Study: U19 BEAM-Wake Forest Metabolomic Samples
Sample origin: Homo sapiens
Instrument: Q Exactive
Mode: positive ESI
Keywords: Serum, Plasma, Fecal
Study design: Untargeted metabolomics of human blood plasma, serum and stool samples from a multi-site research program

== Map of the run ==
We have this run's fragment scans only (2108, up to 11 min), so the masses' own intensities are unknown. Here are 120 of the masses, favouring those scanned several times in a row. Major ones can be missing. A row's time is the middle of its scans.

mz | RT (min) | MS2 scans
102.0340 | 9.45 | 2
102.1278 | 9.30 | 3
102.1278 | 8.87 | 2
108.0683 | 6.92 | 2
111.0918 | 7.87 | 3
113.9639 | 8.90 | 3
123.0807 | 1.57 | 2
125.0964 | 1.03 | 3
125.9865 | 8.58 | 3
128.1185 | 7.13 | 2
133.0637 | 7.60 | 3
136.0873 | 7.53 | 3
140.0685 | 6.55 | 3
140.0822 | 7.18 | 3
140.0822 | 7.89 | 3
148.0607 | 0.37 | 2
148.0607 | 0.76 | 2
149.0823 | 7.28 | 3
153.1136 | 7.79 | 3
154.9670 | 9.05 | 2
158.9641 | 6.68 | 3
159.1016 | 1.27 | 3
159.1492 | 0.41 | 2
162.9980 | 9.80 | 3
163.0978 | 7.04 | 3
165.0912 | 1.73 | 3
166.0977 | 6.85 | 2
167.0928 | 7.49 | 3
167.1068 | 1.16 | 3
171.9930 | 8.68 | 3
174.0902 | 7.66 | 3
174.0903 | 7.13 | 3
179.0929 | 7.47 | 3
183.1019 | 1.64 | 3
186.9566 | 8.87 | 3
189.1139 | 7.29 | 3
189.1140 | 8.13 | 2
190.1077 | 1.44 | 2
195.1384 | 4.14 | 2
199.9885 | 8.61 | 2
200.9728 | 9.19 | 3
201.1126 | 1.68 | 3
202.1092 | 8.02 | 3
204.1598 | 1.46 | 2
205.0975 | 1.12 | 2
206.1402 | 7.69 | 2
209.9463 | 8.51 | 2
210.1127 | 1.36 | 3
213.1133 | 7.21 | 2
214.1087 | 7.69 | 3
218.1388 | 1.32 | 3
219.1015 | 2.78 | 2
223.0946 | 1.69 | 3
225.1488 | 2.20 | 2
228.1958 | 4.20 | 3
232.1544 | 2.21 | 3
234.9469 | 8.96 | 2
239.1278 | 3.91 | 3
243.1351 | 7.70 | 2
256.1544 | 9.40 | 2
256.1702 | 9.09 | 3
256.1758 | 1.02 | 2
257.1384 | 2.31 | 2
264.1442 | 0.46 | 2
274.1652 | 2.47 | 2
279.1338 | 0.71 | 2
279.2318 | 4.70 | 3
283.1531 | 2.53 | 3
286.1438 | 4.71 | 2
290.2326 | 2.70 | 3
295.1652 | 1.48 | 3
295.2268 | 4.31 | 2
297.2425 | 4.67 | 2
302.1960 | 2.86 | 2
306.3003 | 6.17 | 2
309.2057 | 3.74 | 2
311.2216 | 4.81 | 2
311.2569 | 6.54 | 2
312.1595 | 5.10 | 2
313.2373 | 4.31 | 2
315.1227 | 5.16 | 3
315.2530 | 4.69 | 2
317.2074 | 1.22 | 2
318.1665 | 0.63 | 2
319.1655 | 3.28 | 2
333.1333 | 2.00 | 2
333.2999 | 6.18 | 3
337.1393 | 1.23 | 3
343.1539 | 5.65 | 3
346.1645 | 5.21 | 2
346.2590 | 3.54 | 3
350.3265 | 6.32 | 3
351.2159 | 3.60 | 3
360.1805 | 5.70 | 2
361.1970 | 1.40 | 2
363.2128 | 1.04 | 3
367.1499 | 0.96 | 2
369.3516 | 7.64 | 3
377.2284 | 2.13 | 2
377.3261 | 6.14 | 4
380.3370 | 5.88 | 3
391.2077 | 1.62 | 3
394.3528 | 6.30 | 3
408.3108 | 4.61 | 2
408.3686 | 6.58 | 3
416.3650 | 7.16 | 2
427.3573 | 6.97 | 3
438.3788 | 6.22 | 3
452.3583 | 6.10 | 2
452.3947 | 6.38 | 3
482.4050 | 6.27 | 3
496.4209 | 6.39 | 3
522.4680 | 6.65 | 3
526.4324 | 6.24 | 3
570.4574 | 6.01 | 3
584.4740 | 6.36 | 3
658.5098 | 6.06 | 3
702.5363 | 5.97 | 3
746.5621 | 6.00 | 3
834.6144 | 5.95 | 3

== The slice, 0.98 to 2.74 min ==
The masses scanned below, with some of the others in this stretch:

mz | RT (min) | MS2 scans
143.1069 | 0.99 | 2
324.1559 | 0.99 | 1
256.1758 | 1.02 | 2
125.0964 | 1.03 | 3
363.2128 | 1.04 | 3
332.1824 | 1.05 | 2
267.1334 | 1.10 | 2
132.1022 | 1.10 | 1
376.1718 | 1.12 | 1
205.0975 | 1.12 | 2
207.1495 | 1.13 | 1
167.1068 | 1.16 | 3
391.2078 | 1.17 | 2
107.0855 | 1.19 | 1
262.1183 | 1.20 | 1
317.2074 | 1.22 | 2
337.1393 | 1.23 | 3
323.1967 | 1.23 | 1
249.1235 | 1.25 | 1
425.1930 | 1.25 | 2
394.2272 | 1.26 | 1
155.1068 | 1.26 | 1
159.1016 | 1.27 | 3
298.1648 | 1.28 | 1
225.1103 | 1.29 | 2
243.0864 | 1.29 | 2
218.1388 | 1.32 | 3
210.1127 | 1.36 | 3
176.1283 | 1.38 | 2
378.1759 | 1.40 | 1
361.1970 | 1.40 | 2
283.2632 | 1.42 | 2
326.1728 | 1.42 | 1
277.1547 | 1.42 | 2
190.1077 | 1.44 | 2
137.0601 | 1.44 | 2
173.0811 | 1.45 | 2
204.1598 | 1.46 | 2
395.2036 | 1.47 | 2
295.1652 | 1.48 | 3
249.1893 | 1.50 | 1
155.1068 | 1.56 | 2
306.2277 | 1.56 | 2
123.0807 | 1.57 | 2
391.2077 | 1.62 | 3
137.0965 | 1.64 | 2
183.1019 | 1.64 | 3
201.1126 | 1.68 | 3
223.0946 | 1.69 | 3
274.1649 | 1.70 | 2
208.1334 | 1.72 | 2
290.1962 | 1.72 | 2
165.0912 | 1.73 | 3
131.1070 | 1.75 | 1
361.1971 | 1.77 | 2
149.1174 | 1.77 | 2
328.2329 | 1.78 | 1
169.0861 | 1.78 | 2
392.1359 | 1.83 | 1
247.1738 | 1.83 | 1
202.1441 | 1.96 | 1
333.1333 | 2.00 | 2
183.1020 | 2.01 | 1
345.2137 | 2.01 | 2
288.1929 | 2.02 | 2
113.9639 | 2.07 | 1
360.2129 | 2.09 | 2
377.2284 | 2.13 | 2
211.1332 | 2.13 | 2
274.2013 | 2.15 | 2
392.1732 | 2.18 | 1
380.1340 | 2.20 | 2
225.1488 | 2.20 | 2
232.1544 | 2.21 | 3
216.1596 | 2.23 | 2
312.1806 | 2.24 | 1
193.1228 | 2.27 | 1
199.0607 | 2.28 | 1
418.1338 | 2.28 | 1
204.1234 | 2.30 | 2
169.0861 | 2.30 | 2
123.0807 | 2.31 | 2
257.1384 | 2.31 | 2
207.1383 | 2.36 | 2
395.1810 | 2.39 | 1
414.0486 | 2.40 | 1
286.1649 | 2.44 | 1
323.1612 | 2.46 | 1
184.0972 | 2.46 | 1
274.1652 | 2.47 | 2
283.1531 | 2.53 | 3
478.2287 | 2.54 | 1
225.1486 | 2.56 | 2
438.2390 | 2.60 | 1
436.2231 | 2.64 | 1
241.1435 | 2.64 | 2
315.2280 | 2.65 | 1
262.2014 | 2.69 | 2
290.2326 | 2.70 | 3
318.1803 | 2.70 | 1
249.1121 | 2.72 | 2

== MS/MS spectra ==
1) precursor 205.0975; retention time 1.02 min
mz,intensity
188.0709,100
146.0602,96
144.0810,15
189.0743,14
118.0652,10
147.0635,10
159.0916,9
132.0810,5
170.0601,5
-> Tryptophan, C11H12N2O2, [M+H]+, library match (level 2). SMILES c1cccc2[nH]cc(CC(N)C(=O)O)c12 Alternative with the same formula: O=C(O)CNCc1c[nH]c2ccccc12.
Peak assignments: 188.0709: C11H10NO2+ (NH3 lost); 170.0601: C11H8NO+ (H2O + NH3 lost); 159.0916: C10H11N2+ (CH2O2 lost); 146.0602: C9H8NO+ (C2H5NO lost); 144.0810: C10H10N+ (CH3NO2 lost); 132.0810: C9H10N+ (C2H3NO2 lost); 118.0652: C8H8N+ (C3H5NO2 lost)

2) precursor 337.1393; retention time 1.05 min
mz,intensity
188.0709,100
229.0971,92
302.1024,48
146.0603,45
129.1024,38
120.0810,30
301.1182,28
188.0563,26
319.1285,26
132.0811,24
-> Likely formula C16H20N2O6 ([M+H]+, ion C16H21N2O6+).
Peak assignments: 319.1285: C16H19N2O5+ (H2O lost); 302.1024: C16H16NO5+ (H2O + NH3 lost); 301.1182: C16H17N2O4+ (2 H2O lost); 229.0971: C13H13N2O2+ (C3H8O4 lost); 188.0709: C11H10NO2+ (C5H11NO4 lost); 188.0563: C7H10NO5+ (C9H11NO lost); 146.0603: C9H8NO+ (C7H13NO5 lost); 132.0811: C9H10N+; 129.1024: C6H13N2O+; 120.0810: C8H10N+

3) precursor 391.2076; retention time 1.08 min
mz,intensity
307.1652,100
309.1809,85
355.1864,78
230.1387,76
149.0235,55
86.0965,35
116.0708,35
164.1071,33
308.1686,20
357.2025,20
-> Likely formula C17H30N2O8 ([M+H]+, ion C17H31N2O8+).
Peak assignments: 355.1864: C17H27N2O6+ (2 H2O lost); 309.1809: C16H25N2O4+; 307.1652: C16H23N2O4+; 230.1387: C11H20NO4+ (C6H11NO4 lost); 164.1071: C10H14NO+; 149.0235: C8H5O3+; 116.0708: C5H10NO2+; 86.0965: C5H12N+

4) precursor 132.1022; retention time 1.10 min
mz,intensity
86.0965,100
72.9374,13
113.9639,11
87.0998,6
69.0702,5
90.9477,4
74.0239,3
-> Ion formula C6H14NO2+; adduct and structure open. Class: Carboxylic acids and derivatives. May be an in-source fragment.
Peak assignments: 86.0965: C5H12N+ (CH2O2 lost); 69.0702: C5H9+ (CH5NO2 lost)

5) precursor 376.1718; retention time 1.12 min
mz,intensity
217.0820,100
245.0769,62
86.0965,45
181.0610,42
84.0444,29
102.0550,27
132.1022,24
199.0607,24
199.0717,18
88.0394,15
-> Likely formula C15H25N3O8 ([M+H]+, ion C15H26N3O8+).
Possible structures for C15H25N3O8 [M+H]+ (probability): 10% Asp-Glu-Leu, CC(C)CC(NC(=O)C(CCC(=O)O)NC(=O)C(N)CC(=O)O)C(=O)O; 7% Asp-Glu-Ile, CCC(C)C(NC(=O)C(CCC(=O)O)NC(=O)C(N)CC(=O)O)C(=O)O; 4% Glu-Asp-Ile, CCC(C)C(NC(=O)C(CC(=O)O)NC(=O)C(N)CCC(=O)O)C(=O)O; 79% other
Peak assignments: 245.0769: C9H13N2O6+ (C6H13NO2 lost); 217.0820: C8H13N2O5+ (C7H13NO3 lost); 199.0717: C8H11N2O4+ (C7H15NO4 lost); 199.0607: C9H11O5+ (C6H15N3O3 lost); 181.0610: C8H9N2O3+ (C7H17NO5 lost); 132.1022: C6H14NO2+; 102.0550: C4H8NO2+; 88.0394: C3H6NO2+; 86.0965: C5H12N+; 84.0444: C4H6NO+

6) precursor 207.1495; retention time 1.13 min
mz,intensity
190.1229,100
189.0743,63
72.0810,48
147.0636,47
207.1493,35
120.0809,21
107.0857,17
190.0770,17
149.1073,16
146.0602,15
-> Likely formula C12H18N2O ([M+H]+, ion C12H19N2O+).
Possible structures for C12H18N2O [M+H]+ (probability): 22% N-(4-aminobutyl)-2-phenylacetamide, NCCCCNC(=O)Cc1ccccc1 (in silico); 78% other
Peak assignments: 207.1493: C12H19N2O+ (precursor); 190.1229: C12H16NO+ (NH3 lost); 149.1073: C9H13N2+ (C3H6O lost); 120.0809: C8H10N+ (C4H9NO lost); 107.0857: C8H11+ (C4H8N2O lost); 72.0810: C4H10N+ (C8H9NO lost)

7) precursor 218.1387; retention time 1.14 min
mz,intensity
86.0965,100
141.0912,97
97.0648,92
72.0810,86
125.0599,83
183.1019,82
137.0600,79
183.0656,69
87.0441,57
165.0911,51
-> Ion formula C10H20NO4+; adduct and structure open.
Peak assignments: 183.1019: C10H15O3+ (H2O + NH3 lost); 165.0911: C10H13O2+ (2 H2O + NH3 lost); 141.0912: C8H13O2+ (C2H7NO2 lost); 137.0600: C8H9O2+; 125.0599: C7H9O2+; 97.0648: C6H9O+ (C4H11NO3 lost); 87.0441: C4H7O2+ (C6H13NO2 lost)

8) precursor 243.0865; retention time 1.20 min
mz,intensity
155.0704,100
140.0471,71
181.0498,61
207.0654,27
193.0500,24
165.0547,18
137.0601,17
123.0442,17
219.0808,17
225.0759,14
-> C11H15O6+ fits the precursor's mass; [M+H]+ of C11H14O6. Structure not assigned.
Peak assignments: 225.0759: C11H13O5+ (H2O lost); 207.0654: C11H11O4+ (2 H2O lost); 193.0500: C10H9O4+; 181.0498: C9H9O4+ (C2H6O2 lost); 165.0547: C9H9O3+ (C2H6O3 lost); 155.0704: C8H11O3+ (C3H4O3 lost); 140.0471: C7H8O3+•; 137.0601: C8H9O2+ (C3H6O4 lost); 123.0442: C7H7O2+ (C4H8O4 lost)

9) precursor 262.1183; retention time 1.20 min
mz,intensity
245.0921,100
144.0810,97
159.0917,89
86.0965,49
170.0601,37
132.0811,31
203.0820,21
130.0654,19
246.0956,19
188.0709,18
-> [M+H]+ of C13H15N3O3. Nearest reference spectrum Trp-gly, NC(Cc1c[nH]c2ccccc12)C(=O)NCC(=O)O; the fit is partial, so an isomer is as likely.
Peak assignments: 245.0921: C13H13N2O3+ (NH3 lost); 203.0820: C11H11N2O2+ (C2H5NO lost); 170.0601: C11H8NO+ (C2H8N2O2 lost); 159.0917: C10H11N2+ (C3H5NO3 lost); 144.0810: C10H10N+ (C3H6N2O3 lost); 132.0811: C9H10N+ (C4H6N2O3 lost); 130.0654: C9H8N+ (C4H8N2O3 lost)

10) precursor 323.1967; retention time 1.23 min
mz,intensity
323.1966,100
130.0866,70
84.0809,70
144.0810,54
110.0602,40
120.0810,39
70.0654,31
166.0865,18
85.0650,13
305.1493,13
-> Best ion formula, uncertain: C17H27N2O4+.
Peak assignments: 323.1966: C17H27N2O4+ (precursor); 166.0865: C9H12NO2+ (C8H15NO2 lost); 144.0810: C10H10N+ (C7H17NO4 lost); 130.0866: C6H12NO2+ (C11H15NO2 lost); 120.0810: C8H10N+; 110.0602: C6H8NO+; 85.0650: C5H9O+; 84.0809: C5H10N+; 70.0654: C4H8N+

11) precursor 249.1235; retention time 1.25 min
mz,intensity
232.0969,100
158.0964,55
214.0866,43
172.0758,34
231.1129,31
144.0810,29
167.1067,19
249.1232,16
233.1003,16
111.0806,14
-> Likely formula C13H16N2O3 ([M+H]+, ion C13H17N2O3+).
Possible structures for C13H16N2O3 [M+H]+ (probability): 19% 2-amino-3-[2-(2-hydroxyethyl)-1H-indol-3-yl]propanoic acid, NC(Cc1c(CCO)[nH]c2ccccc12)C(=O)O; 3% NC(CC12OCCC1Nc1ccccc12)C(=O)O; 3% NC(CC12CCOC1Nc1ccccc12)C(=O)O; 75% other
Peak assignments: 249.1232: C13H17N2O3+ (precursor); 232.0969: C13H14NO3+ (NH3 lost); 231.1129: C13H15N2O2+ (H2O lost); 214.0866: C13H12NO2+ (H2O + NH3 lost); 172.0758: C11H10NO+ (C2H7NO2 lost); 167.1067: C10H15O2+ (C3H2N2O lost); 158.0964: C11H12N+ (C2H5NO3 lost); 144.0810: C10H10N+ (C3H7NO3 lost); 111.0806: C7H11O+ (C6H6N2O2 lost)

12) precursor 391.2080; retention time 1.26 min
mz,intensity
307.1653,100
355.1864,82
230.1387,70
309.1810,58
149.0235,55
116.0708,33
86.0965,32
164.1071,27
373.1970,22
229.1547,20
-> Likely formula C17H30N2O8 ([M+H]+, ion C17H31N2O8+).
Peak assignments: 373.1970: C17H29N2O7+ (H2O lost); 355.1864: C17H27N2O6+ (2 H2O lost); 309.1810: C16H25N2O4+; 307.1653: C16H23N2O4+; 230.1387: C11H20NO4+ (C6H11NO4 lost); 229.1547: C11H21N2O3+ (C6H10O5 lost); 164.1071: C10H14NO+; 149.0235: C8H5O3+; 116.0708: C5H10NO2+; 86.0965: C5H12N+

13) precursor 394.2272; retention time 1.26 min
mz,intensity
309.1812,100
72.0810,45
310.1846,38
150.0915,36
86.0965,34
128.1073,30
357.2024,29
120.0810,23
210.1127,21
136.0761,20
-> By mass alone: 150.0915 C9H12NO+, 136.0761 C8H10NO+, 128.1073 C7H14NO+, 120.0810 C8H10N+, 86.0965 C5H12N+, 72.0810 C4H10N+. Commonly read as 136.0761 (tyrosine immonium), 120.0810 (phenylalanine immonium), 86.0965 (leucine or isoleucine immonium), though other structures fit.

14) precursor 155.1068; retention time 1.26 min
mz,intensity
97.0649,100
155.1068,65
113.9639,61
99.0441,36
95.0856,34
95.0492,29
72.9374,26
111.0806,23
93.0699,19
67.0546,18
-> Likely formula C9H14O2 ([M+H]+, ion C9H15O2+).
Possible structures for C9H14O2 [M+H]+ (probability): 6% 4-methyloct-3-ene-2,7-dione, CC(=O)C=C(C)CCC(C)=O; 6% 3-methyloct-3-ene-2,7-dione, CC(=O)CCC=C(C)C(C)=O; 88% other
Peak assignments: 155.1068: C9H15O2+ (precursor); 111.0806: C7H11O+ (C2H4O lost); 99.0441: C5H7O2+ (C4H8 lost); 97.0649: C6H9O+ (C3H6O lost); 95.0856: C7H11+ (C2H4O2 lost); 95.0492: C6H7O+ (C3H8O lost); 93.0699: C7H9+ (C2H6O2 lost); 67.0546: C5H7+ (C4H8O2 lost)

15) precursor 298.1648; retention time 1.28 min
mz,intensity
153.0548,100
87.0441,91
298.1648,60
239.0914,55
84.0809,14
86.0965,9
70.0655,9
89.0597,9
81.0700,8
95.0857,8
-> Likely formula C15H24NO5 ([M]+, ion C15H24NO5+).
Peak assignments: 298.1648: C15H24NO5+ (precursor); 239.0914: C12H15O5+ (C3H9N lost); 153.0548: C8H9O3+ (C7H15NO2 lost); 95.0857: C7H11+; 89.0597: C4H9O2+; 87.0441: C4H7O2+; 86.0965: C5H12N+; 84.0809: C5H10N+; 81.0700: C6H9+; 70.0655: C4H8N+

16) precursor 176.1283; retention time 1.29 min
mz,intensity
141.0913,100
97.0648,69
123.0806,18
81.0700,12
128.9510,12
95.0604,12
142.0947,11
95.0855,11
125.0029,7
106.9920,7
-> Likely formula C8H14O3 ([M+NH4]+, ion C8H18NO3+).
Possible structures for C8H14O3 [M+NH4]+ (probability): 5% 5-ethyl-5-[(1R)-1-hydroxyethyl]oxolan-2-one, CCC1(C(C)O)CCC(=O)O1; 5% 4-ethyl-5-oxohexanoic acid, CCC(CCC(=O)O)C(C)=O; 4% 6-(1-hydroxyethyl)-5-methyloxan-2-one, CC(O)C1OC(=O)CCC1C; 86% other
Peak assignments: 141.0913: C8H13O2+ (H2O + NH3 lost); 123.0806: C8H11O+ (2 H2O + NH3 lost); 97.0648: C6H9O+; 95.0855: C7H11+; 81.0700: C6H9+

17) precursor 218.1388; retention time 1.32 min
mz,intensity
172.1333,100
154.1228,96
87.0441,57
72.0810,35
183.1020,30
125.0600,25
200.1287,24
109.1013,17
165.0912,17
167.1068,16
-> Ion formula C10H20NO4+; adduct and structure open.
Peak assignments: 200.1287: C10H18NO3+ (H2O lost); 183.1020: C10H15O3+ (H2O + NH3 lost); 172.1333: C9H18NO2+ (CH2O2 lost); 165.0912: C10H13O2+ (2 H2O + NH3 lost); 154.1228: C9H16NO+ (CH2O2 + H2O lost); 125.0600: C7H9O2+; 109.1013: C8H13+ (C2H7NO4 lost); 87.0441: C4H7O2+ (C6H13NO2 lost); 72.0810: C4H10N+ (C6H10O4 lost)

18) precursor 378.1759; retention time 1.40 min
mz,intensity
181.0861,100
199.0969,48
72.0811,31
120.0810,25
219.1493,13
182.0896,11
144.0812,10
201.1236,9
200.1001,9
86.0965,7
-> Ion formula C16H28NO9+; adduct and structure open.
Peak assignments: 199.0969: C10H15O4+ (C6H13NO5 lost); 181.0861: C10H13O3+ (C6H15NO6 lost)

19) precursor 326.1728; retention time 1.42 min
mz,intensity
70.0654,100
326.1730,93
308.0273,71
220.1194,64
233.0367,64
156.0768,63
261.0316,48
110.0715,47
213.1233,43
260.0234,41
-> Best ion formula, uncertain: C18H25NNaO3+. Another ion of the same compound would help confirm this.

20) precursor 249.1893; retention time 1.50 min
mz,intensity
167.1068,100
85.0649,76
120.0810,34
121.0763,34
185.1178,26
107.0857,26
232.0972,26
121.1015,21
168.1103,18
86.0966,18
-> Not annotated.

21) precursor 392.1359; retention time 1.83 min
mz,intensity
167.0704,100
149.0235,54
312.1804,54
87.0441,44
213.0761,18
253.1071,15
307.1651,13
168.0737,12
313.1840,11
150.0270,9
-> Neutral losses: SO3 to 312.1804. By mass alone: 87.0441 C4H7O2+.

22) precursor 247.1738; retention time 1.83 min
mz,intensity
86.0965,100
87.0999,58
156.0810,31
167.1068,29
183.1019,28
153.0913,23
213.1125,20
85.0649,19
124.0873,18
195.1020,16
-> By mass alone: 85.0649 C5H9O+.

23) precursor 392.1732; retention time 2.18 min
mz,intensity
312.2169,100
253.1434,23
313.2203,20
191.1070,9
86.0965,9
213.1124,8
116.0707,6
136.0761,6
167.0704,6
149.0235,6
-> Neutral losses: SO3 to 312.2169. Tentative formulas, best first: C17H30NO7S+ 0.55. Under C17H30NO7S+: assigned product ions: 312.2169 C17H30NO4+, 253.1434 C14H21O4+, 213.1124 C11H17O4+, 191.1070 C12H15O2+, 167.0704 C9H11O3+, 149.0235 C8H5O3+, 136.0761 C8H10NO+, 116.0707 C5H10NO2+, 86.0965 C5H12N+.

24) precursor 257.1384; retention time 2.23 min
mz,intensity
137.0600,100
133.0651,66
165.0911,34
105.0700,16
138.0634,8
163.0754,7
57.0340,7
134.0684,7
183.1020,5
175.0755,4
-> Ion formula C13H21O5+; adduct and structure open.
Peak assignments: 183.1020: C10H15O3+ (C3H6O2 lost); 175.0755: C11H11O2+; 165.0911: C10H13O2+ (C3H8O3 lost); 163.0754: C10H11O2+; 137.0600: C8H9O2+ (C5H12O3 lost); 133.0651: C9H9O+; 105.0700: C8H9+ (C5H12O5 lost); 57.0340: C3H5O+

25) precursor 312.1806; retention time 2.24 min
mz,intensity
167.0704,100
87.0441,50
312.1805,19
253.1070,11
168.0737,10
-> Likely formula C16H26NO5 ([M]+, ion C16H26NO5+).
Peak assignments: 312.1805: C16H26NO5+ (precursor); 253.1070: C13H17O5+ (C3H9N lost); 167.0704: C9H11O3+ (C7H15NO2 lost); 87.0441: C4H7O2+

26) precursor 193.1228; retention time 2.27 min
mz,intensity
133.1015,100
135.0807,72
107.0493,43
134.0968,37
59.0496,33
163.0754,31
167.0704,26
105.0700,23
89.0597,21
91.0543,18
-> Ion formula C12H17O2+; adduct and structure open. May be an in-source fragment.
Peak assignments: 163.0754: C10H11O2+ (C2H6 lost); 135.0807: C9H11O+ (C3H6O lost); 133.1015: C10H13+ (C2H4O2 lost); 107.0493: C7H7O+ (C5H10O lost); 105.0700: C8H9+ (C4H8O2 lost); 91.0543: C7H7+ (C5H10O2 lost); 59.0496: C3H7O+ (C9H10O lost)

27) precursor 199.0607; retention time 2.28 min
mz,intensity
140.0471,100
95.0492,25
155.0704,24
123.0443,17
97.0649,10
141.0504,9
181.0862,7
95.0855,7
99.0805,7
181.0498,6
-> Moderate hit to Syringic acid, COc1cc(C(=O)O)cc(OC)c1O; C9H10O5 as [M+H]+. The formula is firmer than the structure.
Peak assignments: 181.0498: C9H9O4+ (H2O lost); 155.0704: C8H11O3+ (CO2 lost); 140.0471: C7H8O3+•; 123.0443: C7H7O2+ (C2H4O3 lost); 97.0649: C6H9O+ (C3H2O4 lost); 95.0492: C6H7O+ (C3H4O4 lost)

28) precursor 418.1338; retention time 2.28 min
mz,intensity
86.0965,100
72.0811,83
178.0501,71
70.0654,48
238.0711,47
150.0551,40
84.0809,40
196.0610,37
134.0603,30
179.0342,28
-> Likely formula C17H23NO11 ([M+H]+, ion C17H24NO11+).
Possible structures for C17H23NO11 [M+H]+ (probability): 11% CC(=O)NC1C(O)C=C(C(=O)O)OC1C(OC(C)=O)C(COC(C)=O)OC(C)=O; 89% other
Peak assignments: 238.0711: C11H12NO5+ (C6H12O6 lost); 196.0610: C9H10NO4+; 179.0342: C9H7O4+; 178.0501: C9H8NO3+; 150.0551: C8H8NO2+; 134.0603: C8H8NO+; 86.0965: C5H12N+; 84.0809: C5H10N+; 72.0811: C4H10N+; 70.0654: C4H8N+

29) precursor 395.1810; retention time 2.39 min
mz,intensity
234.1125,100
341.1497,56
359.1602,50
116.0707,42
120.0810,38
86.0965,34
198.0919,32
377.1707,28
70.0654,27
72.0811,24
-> Likely formula C19H26N2O7 ([M+H]+, ion C19H27N2O7+).
Peak assignments: 377.1707: C19H25N2O6+ (H2O lost); 359.1602: C19H23N2O5+ (2 H2O lost); 341.1497: C19H21N2O4+ (3 H2O lost); 234.1125: C13H16NO3+ (C6H11NO4 lost); 198.0919: C13H12NO+ (C6H15NO6 lost); 120.0810: C8H10N+; 116.0707: C5H10NO2+; 86.0965: C5H12N+; 72.0811: C4H10N+; 70.0654: C4H8N+

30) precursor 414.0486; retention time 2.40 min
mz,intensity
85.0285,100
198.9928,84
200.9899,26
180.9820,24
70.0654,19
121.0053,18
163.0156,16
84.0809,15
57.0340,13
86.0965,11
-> Ion formula C12H23Cl3NO8+; adduct and structure open.
Peak assignments: 198.9928: C6H9Cl2O3+; 180.9820: C6H7Cl2O2+; 163.0156: C6H8ClO3+; 121.0053: C4H6ClO2+; 85.0285: C4H5O2+; 57.0340: C3H5O+

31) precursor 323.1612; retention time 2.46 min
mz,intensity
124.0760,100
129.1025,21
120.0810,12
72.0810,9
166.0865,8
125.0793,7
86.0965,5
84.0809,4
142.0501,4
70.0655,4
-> Neutral losses: C8H13NO5 to 120.0810. By mass alone: 166.0865 C9H12NO2+, 129.1025 C6H13N2O+, 124.0760 C7H10NO+, 120.0810 C8H10N+, 72.0810 C4H10N+. Tentative formulas, best first: C16H23N2O5+ 0.43.

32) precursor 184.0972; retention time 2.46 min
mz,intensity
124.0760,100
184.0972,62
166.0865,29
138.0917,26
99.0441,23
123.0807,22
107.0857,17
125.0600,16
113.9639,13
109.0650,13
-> Ion formula C9H14NO3+; adduct and structure open.
Peak assignments: 184.0972: C9H14NO3+ (precursor); 166.0865: C9H12NO2+ (H2O lost); 138.0917: C8H12NO+ (CH2O2 lost); 125.0600: C7H9O2+ (C2H5NO lost); 124.0760: C7H10NO+ (C2H4O2 lost); 123.0807: C8H11O+ (CH3NO2 lost); 109.0650: C7H9O+ (C2H5NO2 lost); 107.0857: C8H11+ (CH3NO3 lost); 99.0441: C5H7O2+ (C4H7NO lost)

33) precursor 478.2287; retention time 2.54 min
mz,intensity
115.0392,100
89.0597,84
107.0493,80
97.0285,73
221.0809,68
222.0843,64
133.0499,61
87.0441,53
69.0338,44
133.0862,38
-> Ion formula C21H36NO11+; adduct and structure open. Class: Fatty Acyls.
Peak assignments: 221.0809: C12H13O4+; 133.0862: C6H13O3+; 133.0499: C5H9O4+; 115.0392: C5H7O3+; 107.0493: C7H7O+; 97.0285: C5H5O2+; 89.0597: C4H9O2+; 87.0441: C4H7O2+; 69.0338: C4H5O+

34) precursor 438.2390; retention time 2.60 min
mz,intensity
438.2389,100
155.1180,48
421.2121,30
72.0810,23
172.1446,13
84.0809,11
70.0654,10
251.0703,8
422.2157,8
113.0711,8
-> Level 3: C25H31N3O4 | [M+H]+ | Lunarine or isomer | C1CCNC(=O)C=CC23CCC(=O)CC2Oc2ccc(cc23)C=CC(=O)NCCCNC1.
Peak assignments: 438.2389: C25H32N3O4+ (precursor); 421.2121: C25H29N2O4+ (NH3 lost); 251.0703: C16H11O3+ (C9H21N3O lost); 172.1446: C8H18N3O+; 155.1180: C8H15N2O+; 113.0711: C5H9N2O+; 84.0809: C5H10N+; 72.0810: C4H10N+; 70.0654: C4H8N+

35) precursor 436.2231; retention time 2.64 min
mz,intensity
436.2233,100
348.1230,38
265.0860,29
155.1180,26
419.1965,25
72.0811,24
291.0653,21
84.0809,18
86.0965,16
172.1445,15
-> Likely formula C25H29N3O4 ([M+H]+, ion C25H30N3O4+).
Possible structures for C25H29N3O4 [M+H]+ (probability): 19% Cadabicine, O=C1C=Cc2ccc(O)c(c2)Oc2ccc(cc2)C=CC(=O)NCCCNCCCCN1; 6% O=C1C=Cc2ccc(cc2)Oc2cc(ccc2O)C=CC(=O)NCCCNCCCCN1 (in silico); 75% other
Peak assignments: 436.2233: C25H30N3O4+ (precursor); 419.1965: C25H27N2O4+ (NH3 lost); 348.1230: C21H18NO4+ (C4H12N2 lost); 291.0653: C18H11O4+ (C7H19N3 lost); 265.0860: C17H13O3+ (C8H17N3O lost); 172.1445: C8H18N3O+; 155.1180: C8H15N2O+; 86.0965: C5H12N+; 84.0809: C5H10N+; 72.0811: C4H10N+

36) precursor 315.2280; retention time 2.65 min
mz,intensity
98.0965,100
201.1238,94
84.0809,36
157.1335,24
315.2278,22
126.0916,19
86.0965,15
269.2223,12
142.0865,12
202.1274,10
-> Ion formula C16H31N2O4+; adduct and structure open.
Peak assignments: 315.2278: C16H31N2O4+ (precursor); 269.2223: C15H29N2O2+ (CH2O2 lost); 201.1238: C9H17N2O3+ (C7H14O lost); 157.1335: C8H17N2O+ (C8H14O3 lost); 142.0865: C7H12NO2+ (C9H19NO2 lost); 126.0916: C7H12NO+ (C9H19NO3 lost); 98.0965: C6H12N+; 86.0965: C5H12N+; 84.0809: C5H10N+

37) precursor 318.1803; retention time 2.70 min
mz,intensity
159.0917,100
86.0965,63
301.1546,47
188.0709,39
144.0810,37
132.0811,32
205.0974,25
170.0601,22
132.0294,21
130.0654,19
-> Likely formula C17H23N3O3 ([M+H]+, ion C17H24N3O3+).
Possible structures for C17H23N3O3 [M+H]+ (probability): 20% CC(C)CC(NC(=O)C(N)Cc1c[nH]c2ccccc12)C(=O)O; 8% tryptophylisoleucine, CCC(C)C(NC(=O)C(N)Cc1c[nH]c2ccccc12)C(=O)O; 72% other
Peak assignments: 301.1546: C17H21N2O3+ (NH3 lost); 205.0974: C11H13N2O2+ (C6H11NO lost); 188.0709: C11H10NO2+ (C6H14N2O lost); 170.0601: C11H8NO+ (C6H16N2O2 lost); 159.0917: C10H11N2+ (C7H13NO3 lost); 144.0810: C10H10N+ (C7H14N2O3 lost); 132.0811: C9H10N+ (C8H14N2O3 lost); 130.0654: C9H8N+ (C8H16N2O3 lost); 86.0965: C5H12N+

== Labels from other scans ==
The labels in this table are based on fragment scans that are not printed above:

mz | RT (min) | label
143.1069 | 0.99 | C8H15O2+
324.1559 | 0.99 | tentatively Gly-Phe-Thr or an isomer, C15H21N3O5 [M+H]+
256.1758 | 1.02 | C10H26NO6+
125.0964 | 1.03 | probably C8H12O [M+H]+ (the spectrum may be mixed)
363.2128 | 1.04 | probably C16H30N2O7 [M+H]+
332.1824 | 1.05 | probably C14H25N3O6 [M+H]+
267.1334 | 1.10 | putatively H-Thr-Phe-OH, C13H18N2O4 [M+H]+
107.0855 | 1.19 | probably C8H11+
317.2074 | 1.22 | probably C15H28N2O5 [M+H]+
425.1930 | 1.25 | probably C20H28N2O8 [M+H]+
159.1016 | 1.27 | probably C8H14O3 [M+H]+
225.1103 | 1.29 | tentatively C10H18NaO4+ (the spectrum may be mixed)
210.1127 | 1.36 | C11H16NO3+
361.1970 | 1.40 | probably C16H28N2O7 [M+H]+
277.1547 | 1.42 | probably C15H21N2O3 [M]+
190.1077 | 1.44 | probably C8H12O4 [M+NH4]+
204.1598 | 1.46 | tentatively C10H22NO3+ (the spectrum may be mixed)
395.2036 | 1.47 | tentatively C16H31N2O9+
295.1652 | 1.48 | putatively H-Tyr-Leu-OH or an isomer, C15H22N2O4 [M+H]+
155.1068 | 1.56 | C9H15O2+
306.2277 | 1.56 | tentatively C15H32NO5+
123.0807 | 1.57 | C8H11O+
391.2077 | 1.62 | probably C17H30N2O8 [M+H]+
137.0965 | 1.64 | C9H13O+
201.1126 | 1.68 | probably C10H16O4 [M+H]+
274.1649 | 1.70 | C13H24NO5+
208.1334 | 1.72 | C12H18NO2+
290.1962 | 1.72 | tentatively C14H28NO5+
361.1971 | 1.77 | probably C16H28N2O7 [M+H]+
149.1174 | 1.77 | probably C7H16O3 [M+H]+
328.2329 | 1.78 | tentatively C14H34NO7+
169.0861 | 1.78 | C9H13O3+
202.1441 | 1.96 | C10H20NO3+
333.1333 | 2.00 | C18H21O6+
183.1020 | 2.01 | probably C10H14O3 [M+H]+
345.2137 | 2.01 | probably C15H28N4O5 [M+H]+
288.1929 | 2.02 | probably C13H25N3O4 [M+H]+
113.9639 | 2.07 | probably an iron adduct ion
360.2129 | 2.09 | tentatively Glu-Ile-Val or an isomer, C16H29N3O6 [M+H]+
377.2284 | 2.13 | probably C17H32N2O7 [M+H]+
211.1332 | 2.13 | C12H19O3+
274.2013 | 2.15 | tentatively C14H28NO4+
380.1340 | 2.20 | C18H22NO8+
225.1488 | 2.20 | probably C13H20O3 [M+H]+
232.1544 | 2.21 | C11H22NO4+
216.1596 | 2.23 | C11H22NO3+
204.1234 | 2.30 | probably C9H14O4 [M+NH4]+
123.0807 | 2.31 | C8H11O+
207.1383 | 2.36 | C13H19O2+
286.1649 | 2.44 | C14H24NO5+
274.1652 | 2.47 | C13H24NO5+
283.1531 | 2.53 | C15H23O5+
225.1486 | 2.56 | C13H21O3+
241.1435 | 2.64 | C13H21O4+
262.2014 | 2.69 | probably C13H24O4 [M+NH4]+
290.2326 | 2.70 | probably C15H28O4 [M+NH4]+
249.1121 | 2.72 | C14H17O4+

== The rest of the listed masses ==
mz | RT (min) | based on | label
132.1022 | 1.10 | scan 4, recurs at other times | C6H14NO2+ (perhaps background, or a peak's tail)
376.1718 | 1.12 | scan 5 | probably C15H25N3O8 [M+H]+
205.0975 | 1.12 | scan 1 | putatively Tryptophan or an isomer, C11H12N2O2 [M+H]+
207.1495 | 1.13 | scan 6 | probably C12H18N2O [M+H]+
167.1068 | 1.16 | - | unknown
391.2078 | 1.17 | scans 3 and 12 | probably C17H30N2O8 [M+H]+
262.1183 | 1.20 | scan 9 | tentatively Trp-gly or an isomer, C13H15N3O3 [M+H]+
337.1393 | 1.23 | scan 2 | probably C16H20N2O6 [M+H]+
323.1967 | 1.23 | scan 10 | tentatively C17H27N2O4+
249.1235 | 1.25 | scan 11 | probably C13H16N2O3 [M+H]+
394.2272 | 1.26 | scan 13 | unknown
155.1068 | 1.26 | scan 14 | probably C9H14O2 [M+H]+
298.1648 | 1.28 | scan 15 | probably C15H24NO5 [M]+
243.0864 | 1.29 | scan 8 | probably C11H14O6 [M+H]+
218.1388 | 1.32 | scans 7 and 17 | C10H20NO4+
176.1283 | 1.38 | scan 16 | probably C8H14O3 [M+NH4]+
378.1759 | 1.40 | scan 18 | C16H28NO9+
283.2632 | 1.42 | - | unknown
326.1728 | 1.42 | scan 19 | tentatively C18H25NNaO3+
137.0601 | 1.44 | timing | probably [M+H-2H2O]+ of the molecule that gives 190.1077 (C8H12O4)
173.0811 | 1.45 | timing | probably [M+H]+ of the molecule that gives 190.1077 (C8H12O4)
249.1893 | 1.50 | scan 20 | unknown
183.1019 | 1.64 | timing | probably [M+H-H2O]+ of the molecule that gives 201.1126 (C10H16O4)
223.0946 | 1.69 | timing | probably [M+Na]+ of the molecule that gives 201.1126 (C10H16O4)
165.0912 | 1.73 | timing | probably [M+H-2H2O]+ of the molecule that gives 201.1126 (C10H16O4)
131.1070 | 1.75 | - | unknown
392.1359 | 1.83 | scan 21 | unknown
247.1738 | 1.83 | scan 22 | unknown
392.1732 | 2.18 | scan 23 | unknown
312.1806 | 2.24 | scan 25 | probably C16H26NO5 [M]+
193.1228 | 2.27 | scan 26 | C12H17O2+
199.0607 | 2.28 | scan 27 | tentatively Syringic acid or an isomer, C9H10O5 [M+H]+
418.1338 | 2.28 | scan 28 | probably C17H23NO11 [M+H]+
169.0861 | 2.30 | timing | probably [M+H-H2O]+ of the molecule that gives 204.1234 (C9H14O4)
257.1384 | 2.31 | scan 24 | C13H21O5+
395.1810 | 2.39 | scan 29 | probably C19H26N2O7 [M+H]+
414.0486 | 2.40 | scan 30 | C12H23Cl3NO8+
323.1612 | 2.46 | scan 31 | unknown
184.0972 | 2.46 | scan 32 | C9H14NO3+
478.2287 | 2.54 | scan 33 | C21H36NO11+
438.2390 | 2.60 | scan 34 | tentatively Lunarine or an isomer, C25H31N3O4 [M+H]+
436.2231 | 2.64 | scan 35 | probably C25H29N3O4 [M+H]+
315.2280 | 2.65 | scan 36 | C16H31N2O4+
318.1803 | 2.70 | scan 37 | probably C17H23N3O3 [M+H]+

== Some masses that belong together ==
- At 1.44 min, 3 masses probably come from one molecule, C8H12O4: 190.1077 [M+NH4]+, 173.0811 [M+H]+ and 137.0601 [M+H-2H2O]+.
- At 1.68 min, 4 masses probably come from one molecule, C10H16O4: 201.1126 [M+H]+, 223.0946 [M+Na]+, 183.1019 [M+H-H2O]+ and 165.0912 [M+H-2H2O]+.
- At 2.30 min, 2 masses probably come from one molecule, C9H14O4: 204.1234 [M+NH4]+ and 169.0861 [M+H-H2O]+.